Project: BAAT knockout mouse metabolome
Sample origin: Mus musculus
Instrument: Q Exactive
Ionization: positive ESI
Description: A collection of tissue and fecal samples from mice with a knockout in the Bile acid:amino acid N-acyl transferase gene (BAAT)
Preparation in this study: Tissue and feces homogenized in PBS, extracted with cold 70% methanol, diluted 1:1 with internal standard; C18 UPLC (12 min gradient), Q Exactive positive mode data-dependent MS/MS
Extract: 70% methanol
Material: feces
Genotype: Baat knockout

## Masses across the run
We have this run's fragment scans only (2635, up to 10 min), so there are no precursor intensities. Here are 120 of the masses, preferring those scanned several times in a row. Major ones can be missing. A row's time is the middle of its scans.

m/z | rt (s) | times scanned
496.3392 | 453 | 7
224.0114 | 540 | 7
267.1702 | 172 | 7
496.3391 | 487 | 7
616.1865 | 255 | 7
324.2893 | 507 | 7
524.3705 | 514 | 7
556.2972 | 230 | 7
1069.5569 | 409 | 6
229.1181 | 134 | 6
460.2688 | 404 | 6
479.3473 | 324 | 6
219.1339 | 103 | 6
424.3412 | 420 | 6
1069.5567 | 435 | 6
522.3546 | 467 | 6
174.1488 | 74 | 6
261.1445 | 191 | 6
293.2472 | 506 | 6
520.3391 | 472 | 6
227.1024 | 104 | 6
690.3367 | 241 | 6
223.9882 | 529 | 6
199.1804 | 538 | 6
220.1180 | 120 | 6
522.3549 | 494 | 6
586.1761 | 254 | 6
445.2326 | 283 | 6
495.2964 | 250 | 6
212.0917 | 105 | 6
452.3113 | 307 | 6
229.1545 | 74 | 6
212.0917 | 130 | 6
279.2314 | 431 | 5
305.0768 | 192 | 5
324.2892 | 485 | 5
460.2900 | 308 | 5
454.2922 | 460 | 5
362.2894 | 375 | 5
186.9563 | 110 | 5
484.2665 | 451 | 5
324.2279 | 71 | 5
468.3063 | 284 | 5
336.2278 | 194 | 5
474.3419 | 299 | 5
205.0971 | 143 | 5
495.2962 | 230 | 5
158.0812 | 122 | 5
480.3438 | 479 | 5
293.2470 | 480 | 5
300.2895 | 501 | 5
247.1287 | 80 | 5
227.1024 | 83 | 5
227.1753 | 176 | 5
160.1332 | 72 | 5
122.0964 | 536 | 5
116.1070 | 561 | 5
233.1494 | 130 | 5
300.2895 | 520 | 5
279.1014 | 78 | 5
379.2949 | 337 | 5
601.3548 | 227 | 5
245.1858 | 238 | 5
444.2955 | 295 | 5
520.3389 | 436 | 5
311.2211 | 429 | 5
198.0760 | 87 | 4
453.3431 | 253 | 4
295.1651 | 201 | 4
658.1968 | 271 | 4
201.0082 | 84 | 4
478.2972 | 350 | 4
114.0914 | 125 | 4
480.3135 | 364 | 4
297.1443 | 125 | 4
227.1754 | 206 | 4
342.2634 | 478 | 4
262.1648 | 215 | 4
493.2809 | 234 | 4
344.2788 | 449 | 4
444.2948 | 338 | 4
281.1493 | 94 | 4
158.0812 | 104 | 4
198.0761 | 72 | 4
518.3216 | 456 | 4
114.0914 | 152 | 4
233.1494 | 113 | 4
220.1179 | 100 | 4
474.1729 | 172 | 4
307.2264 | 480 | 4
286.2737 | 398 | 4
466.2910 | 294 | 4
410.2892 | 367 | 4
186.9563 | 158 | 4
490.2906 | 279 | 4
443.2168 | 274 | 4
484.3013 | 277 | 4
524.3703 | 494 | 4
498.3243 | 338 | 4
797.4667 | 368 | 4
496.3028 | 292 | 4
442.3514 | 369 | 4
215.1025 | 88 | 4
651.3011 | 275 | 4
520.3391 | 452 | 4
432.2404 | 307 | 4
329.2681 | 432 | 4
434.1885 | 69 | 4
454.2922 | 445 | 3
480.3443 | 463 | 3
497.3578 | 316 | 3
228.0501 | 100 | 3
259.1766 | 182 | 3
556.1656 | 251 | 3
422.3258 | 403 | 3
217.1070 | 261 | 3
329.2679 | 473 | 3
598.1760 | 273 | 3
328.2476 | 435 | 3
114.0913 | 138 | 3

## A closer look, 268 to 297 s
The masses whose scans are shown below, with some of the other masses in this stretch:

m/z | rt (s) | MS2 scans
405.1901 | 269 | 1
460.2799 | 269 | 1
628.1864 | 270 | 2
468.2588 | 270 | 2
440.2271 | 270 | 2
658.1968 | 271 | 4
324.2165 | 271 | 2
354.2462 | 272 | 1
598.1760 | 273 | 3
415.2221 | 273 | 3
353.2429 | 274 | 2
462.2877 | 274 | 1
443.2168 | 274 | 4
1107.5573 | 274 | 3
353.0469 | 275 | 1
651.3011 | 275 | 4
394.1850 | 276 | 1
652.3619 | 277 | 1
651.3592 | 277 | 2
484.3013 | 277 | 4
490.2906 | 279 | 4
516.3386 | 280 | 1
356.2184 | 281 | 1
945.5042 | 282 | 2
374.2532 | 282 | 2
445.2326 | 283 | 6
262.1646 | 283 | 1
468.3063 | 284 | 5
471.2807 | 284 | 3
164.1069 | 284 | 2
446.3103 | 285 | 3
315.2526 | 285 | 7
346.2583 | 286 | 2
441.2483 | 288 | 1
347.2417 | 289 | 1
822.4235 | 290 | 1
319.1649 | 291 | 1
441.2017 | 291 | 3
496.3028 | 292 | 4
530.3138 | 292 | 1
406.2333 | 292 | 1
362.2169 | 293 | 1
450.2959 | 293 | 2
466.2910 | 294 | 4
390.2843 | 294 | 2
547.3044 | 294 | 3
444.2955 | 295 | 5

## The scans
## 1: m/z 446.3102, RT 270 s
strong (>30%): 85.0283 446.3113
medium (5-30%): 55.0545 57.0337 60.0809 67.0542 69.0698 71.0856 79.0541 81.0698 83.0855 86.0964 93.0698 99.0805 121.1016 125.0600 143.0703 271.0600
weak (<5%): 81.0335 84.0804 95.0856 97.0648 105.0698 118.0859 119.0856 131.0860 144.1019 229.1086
A weak lead: CAR 16:1;O3, C23H43NO7, [M+H]+.
Peak assignments: m/z 446.3113 precursor | m/z 144.1019 C7H14NO2+ | m/z 143.0703 C7H11O3+ | m/z 131.0860 C10H11+ | m/z 125.0600 C7H9O2+ | m/z 121.1016 C9H13+ | m/z 119.0856 C9H11+ | m/z 118.0859 C5H12NO2+ | m/z 105.0698 C8H9+ | m/z 99.0805 C6H11O+ | m/z 97.0648 C6H9O+ | m/z 95.0856 C7H11+ | m/z 93.0698 C7H9+ | m/z 86.0964 C5H12N+ | m/z 85.0283 C4H5O2+ | m/z 84.0804 C5H10N+ | m/z 83.0855 C6H11+ | m/z 81.0698 C6H9+ | m/z 81.0335 C5H5O+ | m/z 79.0541 C6H7+ | m/z 71.0856 C5H11+ | m/z 69.0698 C5H9+ | m/z 67.0542 C5H7+ | m/z 60.0809 C3H10N+ | m/z 57.0337 C3H5O+ | m/z 55.0545 C4H7+

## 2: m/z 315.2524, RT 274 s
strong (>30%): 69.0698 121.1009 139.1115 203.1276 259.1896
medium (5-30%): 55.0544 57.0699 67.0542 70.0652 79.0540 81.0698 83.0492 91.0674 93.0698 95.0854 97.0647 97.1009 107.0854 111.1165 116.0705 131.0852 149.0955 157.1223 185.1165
Dibutyl sebacate, C18H34O4, [M+H]+, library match (level 2). SMILES CCCCOC(=O)CCCCCCCCC(=O)OCCCC. (Lipids and lipid-like molecules / Fatty Acyls).
Peak assignments: m/z 259.1896 C14H27O4+ from *OC(=O)CCCCCCCCC(=O)OCCCC | m/z 203.1276 C10H19O4+ | m/z 185.1165 C10H17O3+ | m/z 157.1223 C9H17O2+ from *CCCCC(=O)OCCCC | m/z 149.0955 C10H13O+ | m/z 139.1115 C9H15O+ | m/z 131.0852 C10H11+ | m/z 121.1009 C9H13+ | m/z 111.1165 C8H15+ | m/z 107.0854 C8H11+ | m/z 97.1009 C7H13+ | m/z 97.0647 C6H9O+ | m/z 95.0854 C7H11+ | m/z 93.0698 C7H9+ | m/z 83.0492 C5H7O+ | m/z 81.0698 C6H9+ | m/z 79.0540 C6H7+ | m/z 69.0698 C5H9+ | m/z 67.0542 C5H7+ | m/z 57.0699 C4H9+ from *CCCC | m/z 55.0544 C4H7+

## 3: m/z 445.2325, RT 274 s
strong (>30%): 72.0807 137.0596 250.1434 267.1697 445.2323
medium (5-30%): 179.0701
Tentatively JBIR-94, COc1cc(CCC(=O)NCCCCNC(=O)CCc2ccc(O)c(OC)c2)ccc1O (C24H32N2O6, [M+H]+). Likely class: Phenols.
Peak assignments: m/z 445.2323 precursor | m/z 267.1697 C14H23N2O3+ | m/z 250.1434 C14H20NO3+ | m/z 179.0701 C10H11O3+ | m/z 137.0596 C8H9O2+ | m/z 72.0807 C4H10N+
Chance of each structure for C24H32N2O6 [M+H]+: JBIR-94, COc1cc(CCC(=O)NCCCCNC(=O)CCc2ccc(O)c(OC)c2)ccc1O 0.69 | other 0.31

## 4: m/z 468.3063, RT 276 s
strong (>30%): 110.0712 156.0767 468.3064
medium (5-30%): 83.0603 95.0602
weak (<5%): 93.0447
Composition C24H42N3O6+; not identified further. Likely class: Carboxylic acids and derivatives.
Peak assignments: m/z 468.3064 precursor | m/z 156.0767 C6H10N3O2+ | m/z 110.0712 C5H8N3+ | m/z 95.0602 C5H7N2+ | m/z 93.0447 C5H5N2+ | m/z 83.0603 C4H7N2+

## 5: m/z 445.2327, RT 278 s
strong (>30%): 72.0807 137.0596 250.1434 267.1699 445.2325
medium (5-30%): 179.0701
Tentatively JBIR-94, COc1cc(CCC(=O)NCCCCNC(=O)CCc2ccc(O)c(OC)c2)ccc1O (C24H32N2O6, [M+H]+). Likely class: Phenols.
Peak assignments: m/z 445.2325 precursor | m/z 267.1699 C14H23N2O3+ | m/z 250.1434 C14H20NO3+ | m/z 179.0701 C10H11O3+ | m/z 137.0596 C8H9O2+ | m/z 72.0807 C4H10N+
Chance of each structure for C24H32N2O6 [M+H]+: JBIR-94, COc1cc(CCC(=O)NCCCCNC(=O)CCc2ccc(O)c(OC)c2)ccc1O 0.69 | other 0.31

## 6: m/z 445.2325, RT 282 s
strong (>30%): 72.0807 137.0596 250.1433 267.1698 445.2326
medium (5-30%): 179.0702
Tentatively JBIR-94, COc1cc(CCC(=O)NCCCCNC(=O)CCc2ccc(O)c(OC)c2)ccc1O (C24H32N2O6, [M+H]+). Likely class: Phenols.
Peak assignments: m/z 445.2326 precursor | m/z 267.1698 C14H23N2O3+ | m/z 250.1433 C14H20NO3+ | m/z 179.0702 C10H11O3+ | m/z 137.0596 C8H9O2+ | m/z 72.0807 C4H10N+
Chance of each structure for C24H32N2O6 [M+H]+: JBIR-94, COc1cc(CCC(=O)NCCCCNC(=O)CCc2ccc(O)c(OC)c2)ccc1O 0.69 | other 0.31

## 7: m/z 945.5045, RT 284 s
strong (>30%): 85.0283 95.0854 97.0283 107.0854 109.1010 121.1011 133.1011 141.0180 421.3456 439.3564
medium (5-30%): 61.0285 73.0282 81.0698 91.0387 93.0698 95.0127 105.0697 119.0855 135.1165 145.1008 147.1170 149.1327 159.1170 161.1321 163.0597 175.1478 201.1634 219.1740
Likely formula C47H76O19 ([M+H]+, ion C47H77O19+).
Peak assignments: m/z 439.3564 C30H47O2+ | m/z 421.3456 C30H45O+ | m/z 219.1740 C15H23O+ | m/z 201.1634 C15H21+ | m/z 175.1478 C13H19+ | m/z 163.0597 C6H11O5+ | m/z 161.1321 C12H17+ | m/z 159.1170 C12H15+ | m/z 149.1327 C11H17+ | m/z 147.1170 C11H15+ | m/z 145.1008 C11H13+ | m/z 141.0180 C6H5O4+ | m/z 135.1165 C10H15+ | m/z 133.1011 C10H13+ | m/z 121.1011 C9H13+ | m/z 119.0855 C9H11+ | m/z 109.1010 C8H13+ | m/z 107.0854 C8H11+ | m/z 105.0697 C8H9+ | m/z 97.0283 C5H5O2+ | m/z 95.0854 C7H11+ | m/z 95.0127 C5H3O2+ | m/z 93.0698 C7H9+ | m/z 91.0387 C3H7O3+ | m/z 85.0283 C4H5O2+ | m/z 81.0698 C6H9+ | m/z 73.0282 C3H5O2+ | m/z 61.0285 C2H5O2+
Chance of each structure for C47H76O19 [M+H]+: Kudzusaponin SA2, CC1(C)CC2C3=CCC4C5(C)CCC(OC6OC(C(=O)O)C(O)C(O)C6OC6OC(CO)C(O)C(O)C6O)C(C)(CO)C5CCC4(C)C3(C)CCC2(C)C(OC2OCC(O)C(O)C2O)C1O 0.15 | other 0.85

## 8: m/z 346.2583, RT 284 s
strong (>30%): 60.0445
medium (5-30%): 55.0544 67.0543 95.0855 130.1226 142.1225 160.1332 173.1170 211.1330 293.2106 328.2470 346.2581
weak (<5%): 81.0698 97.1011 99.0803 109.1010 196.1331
Tentative composition C18H36NO5+. This scan alone may not settle the call.
Peak assignments: m/z 346.2581 precursor | m/z 328.2470 C18H34NO4+ (H2O lost) | m/z 293.2106 C18H29O3+ (2 H2O + NH3 lost) | m/z 173.1170 C9H17O3+ | m/z 160.1332 C8H18NO2+ | m/z 142.1225 C8H16NO+ | m/z 130.1226 C7H16NO+ | m/z 109.1010 C8H13+ | m/z 99.0803 C6H11O+ | m/z 97.1011 C7H13+ | m/z 95.0855 C7H11+ | m/z 81.0698 C6H9+ | m/z 67.0543 C5H7+ | m/z 60.0445 C2H6NO+ | m/z 55.0544 C4H7+

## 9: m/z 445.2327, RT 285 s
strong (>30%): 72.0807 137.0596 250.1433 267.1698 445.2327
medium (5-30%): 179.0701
Tentatively JBIR-94, COc1cc(CCC(=O)NCCCCNC(=O)CCc2ccc(O)c(OC)c2)ccc1O (C24H32N2O6, [M+H]+). Likely class: Phenols.
Peak assignments: m/z 445.2327 precursor | m/z 267.1698 C14H23N2O3+ | m/z 250.1433 C14H20NO3+ | m/z 179.0701 C10H11O3+ | m/z 137.0596 C8H9O2+ | m/z 72.0807 C4H10N+
Chance of each structure for C24H32N2O6 [M+H]+: JBIR-94, COc1cc(CCC(=O)NCCCCNC(=O)CCc2ccc(O)c(OC)c2)ccc1O 0.69 | other 0.31

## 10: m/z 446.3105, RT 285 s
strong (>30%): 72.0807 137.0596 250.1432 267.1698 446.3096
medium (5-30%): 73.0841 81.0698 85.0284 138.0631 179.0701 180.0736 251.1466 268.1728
Likely formula C23H43NO7 ([M+H]+, ion C23H44NO7+).
Peak assignments: m/z 446.3096 precursor | m/z 179.0701 C10H11O3+ | m/z 137.0596 C8H9O2+ | m/z 85.0284 C4H5O2+ | m/z 81.0698 C6H9+ | m/z 72.0807 C4H10N+

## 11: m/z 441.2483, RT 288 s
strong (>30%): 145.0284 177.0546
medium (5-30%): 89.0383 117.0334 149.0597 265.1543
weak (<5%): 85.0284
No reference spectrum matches. Formula candidates: C24H33N4O4+, score 0.15. Fragments with one fitting formula: 89.0383 C7H5+.

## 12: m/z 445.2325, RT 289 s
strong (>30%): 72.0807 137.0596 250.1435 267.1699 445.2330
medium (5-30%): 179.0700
Tentatively JBIR-94, COc1cc(CCC(=O)NCCCCNC(=O)CCc2ccc(O)c(OC)c2)ccc1O (C24H32N2O6, [M+H]+). Likely class: Phenols.
Peak assignments: m/z 445.2330 precursor | m/z 267.1699 C14H23N2O3+ | m/z 250.1435 C14H20NO3+ | m/z 179.0700 C10H11O3+ | m/z 137.0596 C8H9O2+ | m/z 72.0807 C4H10N+
Chance of each structure for C24H32N2O6 [M+H]+: JBIR-94, COc1cc(CCC(=O)NCCCCNC(=O)CCc2ccc(O)c(OC)c2)ccc1O 0.69 | other 0.31

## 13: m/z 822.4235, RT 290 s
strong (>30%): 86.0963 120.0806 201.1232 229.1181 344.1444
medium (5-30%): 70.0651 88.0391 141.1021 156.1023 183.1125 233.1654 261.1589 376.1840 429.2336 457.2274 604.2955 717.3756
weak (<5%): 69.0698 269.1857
Likely formula C38H59N7O13 ([M+H]+, ion C38H60N7O13+). Likely class: Polypeptides.
Peak assignments: m/z 344.1444 C14H22N3O7+ | m/z 269.1857 C14H25N2O3+ | m/z 261.1589 C15H21N2O2+ | m/z 233.1654 C14H21N2O+ | m/z 229.1181 C10H17N2O4+ | m/z 201.1232 C9H17N2O3+ | m/z 183.1125 C9H15N2O2+ | m/z 156.1023 C8H14NO2+ | m/z 141.1021 C7H13N2O+ | m/z 120.0806 C8H10N+ | m/z 88.0391 C3H6NO2+ | m/z 86.0963 C5H12N+ | m/z 70.0651 C4H8N+ | m/z 69.0698 C5H9+

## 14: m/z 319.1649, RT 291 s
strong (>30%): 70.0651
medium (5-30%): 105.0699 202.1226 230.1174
Likely formula C17H22N2O4 ([M+H]+, ion C17H23N2O4+). Likely class: Carboxylic acids and derivatives.
Peak assignments: m/z 230.1174 C14H16NO2+ (C3H7NO2 lost) | m/z 202.1226 C13H16NO+ | m/z 105.0699 C8H9+ | m/z 70.0651 C4H8N+
Chance of each structure for C17H22N2O4 [M+H]+: CC(NC(=O)CCc1ccccc1)C(=O)N1CCCC1C(=O)O 0.30 | CC(NC(=O)C1CCCN1C(=O)CCc1ccccc1)C(=O)O (in silico) 0.16 | other 0.54

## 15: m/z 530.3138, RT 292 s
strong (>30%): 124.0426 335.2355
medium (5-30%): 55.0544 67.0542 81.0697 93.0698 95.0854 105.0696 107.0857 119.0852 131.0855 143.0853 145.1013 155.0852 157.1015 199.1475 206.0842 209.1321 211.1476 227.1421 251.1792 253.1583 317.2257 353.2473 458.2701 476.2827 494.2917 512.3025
Likely formula C27H47NO7S ([M+H]+, ion C27H48NO7S+). Likely class: Steroids and steroid derivatives.
Peak assignments: m/z 512.3025 C27H46NO6S+ (H2O lost) | m/z 494.2917 C27H44NO5S+ (2 H2O lost) | m/z 476.2827 C27H42NO4S+ (3 H2O lost) | m/z 458.2701 C24H42O6S+• | m/z 353.2473 C24H33O2+ | m/z 335.2355 C24H31O+ | m/z 317.2257 C24H29+ | m/z 253.1583 C18H21O+ | m/z 251.1792 C19H23+ | m/z 227.1421 C16H19O+ | m/z 211.1476 C16H19+ | m/z 209.1321 C16H17+ | m/z 206.0842 C8H16NO3S+ | m/z 199.1475 C15H19+ | m/z 157.1015 C12H13+ | m/z 155.0852 C12H11+ | m/z 145.1013 C11H13+ | m/z 143.0853 C11H11+ | m/z 131.0855 C10H11+ | m/z 124.0426 C3H10NO2S+ | m/z 119.0852 C9H11+ | m/z 107.0857 C8H11+ | m/z 105.0696 C8H9+ | m/z 95.0854 C7H11+ | m/z 93.0698 C7H9+ | m/z 81.0697 C6H9+ | m/z 67.0542 C5H7+ | m/z 55.0544 C4H7+

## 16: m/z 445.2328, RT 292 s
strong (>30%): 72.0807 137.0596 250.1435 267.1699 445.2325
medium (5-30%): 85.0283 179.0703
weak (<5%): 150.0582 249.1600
Tentatively JBIR-94, COc1cc(CCC(=O)NCCCCNC(=O)CCc2ccc(O)c(OC)c2)ccc1O (C24H32N2O6, [M+H]+). Likely class: Phenols.
Peak assignments: m/z 445.2325 precursor | m/z 267.1699 C14H23N2O3+ | m/z 250.1435 C14H20NO3+ | m/z 249.1600 C14H21N2O2+ | m/z 179.0703 C10H11O3+ | m/z 137.0596 C8H9O2+ | m/z 85.0283 C4H5O2+ | m/z 72.0807 C4H10N+
Chance of each structure for C24H32N2O6 [M+H]+: JBIR-94, COc1cc(CCC(=O)NCCCCNC(=O)CCc2ccc(O)c(OC)c2)ccc1O 0.67 | other 0.33

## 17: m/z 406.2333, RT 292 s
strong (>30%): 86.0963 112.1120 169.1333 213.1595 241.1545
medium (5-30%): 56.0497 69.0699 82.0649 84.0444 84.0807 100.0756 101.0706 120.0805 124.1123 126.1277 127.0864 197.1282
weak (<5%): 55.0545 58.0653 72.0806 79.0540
Likely formula C21H31N3O5 ([M+H]+, ion C21H32N3O5+).
Peak assignments: m/z 241.1545 C12H21N2O3+ | m/z 213.1595 C11H21N2O2+ | m/z 197.1282 C10H17N2O2+ | m/z 169.1333 C9H17N2O+ | m/z 127.0864 C6H11N2O+ | m/z 126.1277 C8H16N+ | m/z 124.1123 C8H14N+ | m/z 120.0805 C8H10N+ | m/z 112.1120 C7H14N+ | m/z 101.0706 C4H9N2O+ | m/z 100.0756 C5H10NO+ | m/z 86.0963 C5H12N+ | m/z 84.0807 C5H10N+ | m/z 84.0444 C4H6NO+ | m/z 82.0649 C5H8N+ | m/z 79.0540 C6H7+ | m/z 72.0806 C4H10N+ | m/z 69.0699 C5H9+ | m/z 58.0653 C3H8N+ | m/z 56.0497 C3H6N+ | m/z 55.0545 C4H7+

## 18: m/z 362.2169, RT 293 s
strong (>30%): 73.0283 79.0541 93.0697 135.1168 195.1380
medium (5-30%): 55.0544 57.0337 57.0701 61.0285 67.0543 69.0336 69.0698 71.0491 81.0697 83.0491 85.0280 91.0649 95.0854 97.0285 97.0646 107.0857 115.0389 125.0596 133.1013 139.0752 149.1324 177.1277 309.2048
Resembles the [M+NH4]+ spectrum of 2-[2-[(Z)-pent-2-enyl]-3-[3,4,5-trihydroxy-6-(hydroxymethyl)oxan-2-yl]oxycyclopentyl]acetic acid (CCC=CCC1C(CC(=O)O)CCC1OC1OC(CO)C(O)C(O)C1O, m/z 392.2279); the precursor differs by -CH2O. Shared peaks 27, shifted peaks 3. That gives C17H28O7 ([M+NH4]+). The scaffold is a hypothesis.
Peak assignments: m/z 195.1380 C12H19O2+ | m/z 177.1277 C12H17O+ | m/z 149.1324 C11H17+ | m/z 139.0752 C8H11O2+ | m/z 135.1168 C10H15+ | m/z 133.1013 C10H13+ | m/z 125.0596 C7H9O2+ | m/z 115.0389 C5H7O3+ | m/z 107.0857 C8H11+ | m/z 97.0646 C6H9O+ | m/z 97.0285 C5H5O2+ | m/z 95.0854 C7H11+ | m/z 93.0697 C7H9+ | m/z 85.0280 C4H5O2+ | m/z 83.0491 C5H7O+ | m/z 81.0697 C6H9+ | m/z 79.0541 C6H7+ | m/z 73.0283 C3H5O2+ | m/z 69.0698 C5H9+ | m/z 69.0336 C4H5O+ | m/z 67.0543 C5H7+ | m/z 61.0285 C2H5O2+ | m/z 57.0701 C4H9+ | m/z 57.0337 C3H5O+

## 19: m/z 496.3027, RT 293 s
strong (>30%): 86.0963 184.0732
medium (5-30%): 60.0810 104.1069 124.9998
Lipid PC 15:0 (C23H46NO8P, [M+H]+); chains and positions are not fixed.
Peak assignments: m/z 184.0732 C5H15NO4P+ | m/z 124.9998 C2H6O4P+ | m/z 104.1069 C5H14NO+ | m/z 86.0963 C5H12N+ | m/z 60.0810 C3H10N+

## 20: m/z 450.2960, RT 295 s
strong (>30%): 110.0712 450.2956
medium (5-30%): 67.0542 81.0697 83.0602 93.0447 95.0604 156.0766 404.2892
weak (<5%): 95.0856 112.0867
Likely formula C24H39N3O5 ([M+H]+, ion C24H40N3O5+). Likely class: Carboxylic acids and derivatives.
Peak assignments: m/z 450.2956 precursor | m/z 404.2892 C23H38N3O3+ (CH2O2 lost) | m/z 156.0766 C6H10N3O2+ | m/z 112.0867 C5H10N3+ | m/z 110.0712 C5H8N3+ | m/z 95.0856 C7H11+ | m/z 95.0604 C5H7N2+ | m/z 93.0447 C5H5N2+ | m/z 83.0602 C4H7N2+ | m/z 81.0697 C6H9+ | m/z 67.0542 C5H7+

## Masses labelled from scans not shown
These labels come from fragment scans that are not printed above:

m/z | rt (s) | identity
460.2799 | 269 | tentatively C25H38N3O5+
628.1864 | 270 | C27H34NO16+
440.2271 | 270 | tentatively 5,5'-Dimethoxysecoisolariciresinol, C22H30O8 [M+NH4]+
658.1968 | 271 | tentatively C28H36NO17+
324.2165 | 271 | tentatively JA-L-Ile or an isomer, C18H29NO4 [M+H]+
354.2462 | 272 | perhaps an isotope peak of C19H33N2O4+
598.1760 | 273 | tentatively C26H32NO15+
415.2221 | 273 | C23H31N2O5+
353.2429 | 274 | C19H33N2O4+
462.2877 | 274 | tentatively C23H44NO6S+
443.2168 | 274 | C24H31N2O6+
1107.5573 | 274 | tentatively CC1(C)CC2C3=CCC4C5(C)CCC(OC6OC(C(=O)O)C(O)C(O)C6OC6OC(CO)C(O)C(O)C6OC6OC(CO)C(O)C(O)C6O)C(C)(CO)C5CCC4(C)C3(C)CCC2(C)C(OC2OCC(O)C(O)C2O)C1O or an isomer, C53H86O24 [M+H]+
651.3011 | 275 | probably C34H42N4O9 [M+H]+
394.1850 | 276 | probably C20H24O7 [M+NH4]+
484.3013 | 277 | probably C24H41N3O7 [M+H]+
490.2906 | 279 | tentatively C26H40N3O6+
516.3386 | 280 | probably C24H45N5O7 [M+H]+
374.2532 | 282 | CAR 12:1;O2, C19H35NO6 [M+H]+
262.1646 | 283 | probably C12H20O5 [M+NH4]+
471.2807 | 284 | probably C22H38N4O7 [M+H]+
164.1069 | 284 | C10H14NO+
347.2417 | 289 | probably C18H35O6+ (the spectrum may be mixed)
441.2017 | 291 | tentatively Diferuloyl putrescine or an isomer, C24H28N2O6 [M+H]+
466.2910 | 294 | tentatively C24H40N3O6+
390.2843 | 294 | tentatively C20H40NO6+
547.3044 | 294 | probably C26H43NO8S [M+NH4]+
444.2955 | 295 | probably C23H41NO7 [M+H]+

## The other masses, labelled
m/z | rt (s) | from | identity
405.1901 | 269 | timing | probably [M+H-H2O]+ of the molecule that gives 440.2271 (tentatively 5,5'-Dimethoxysecoisolariciresinol)
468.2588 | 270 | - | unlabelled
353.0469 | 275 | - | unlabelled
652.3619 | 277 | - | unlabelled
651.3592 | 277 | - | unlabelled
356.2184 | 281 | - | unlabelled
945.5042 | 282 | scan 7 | probably C47H76O19 [M+H]+
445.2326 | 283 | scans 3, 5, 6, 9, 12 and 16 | tentatively JBIR-94, C24H32N2O6 [M+H]+
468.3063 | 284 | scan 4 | C24H42N3O6+
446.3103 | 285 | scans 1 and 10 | tentatively CAR 16:1;O3, C23H43NO7 [M+H]+
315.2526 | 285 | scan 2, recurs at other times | putatively Dibutyl sebacate, C18H34O4 [M+H]+, usually a lab contaminant (perhaps background, or a peak's tail)
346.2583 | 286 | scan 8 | tentatively C18H36NO5+
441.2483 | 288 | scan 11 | unlabelled
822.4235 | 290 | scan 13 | probably C38H59N7O13 [M+H]+
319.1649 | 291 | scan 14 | probably C17H22N2O4 [M+H]+
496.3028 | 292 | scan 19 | PC 15:0, C23H46NO8P [M+H]+
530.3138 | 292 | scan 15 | probably C27H47NO7S [M+H]+
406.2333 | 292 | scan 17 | probably C21H31N3O5 [M+H]+
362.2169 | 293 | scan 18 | probably C17H28O7 [M+NH4]+
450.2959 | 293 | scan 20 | probably C24H39N3O5 [M+H]+

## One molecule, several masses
- At 270 s, 2 masses probably come from one molecule, tentatively 5,5'-Dimethoxysecoisolariciresinol (C22H30O8): 440.2271 [M+NH4]+ and 405.1901 [M+H-H2O]+.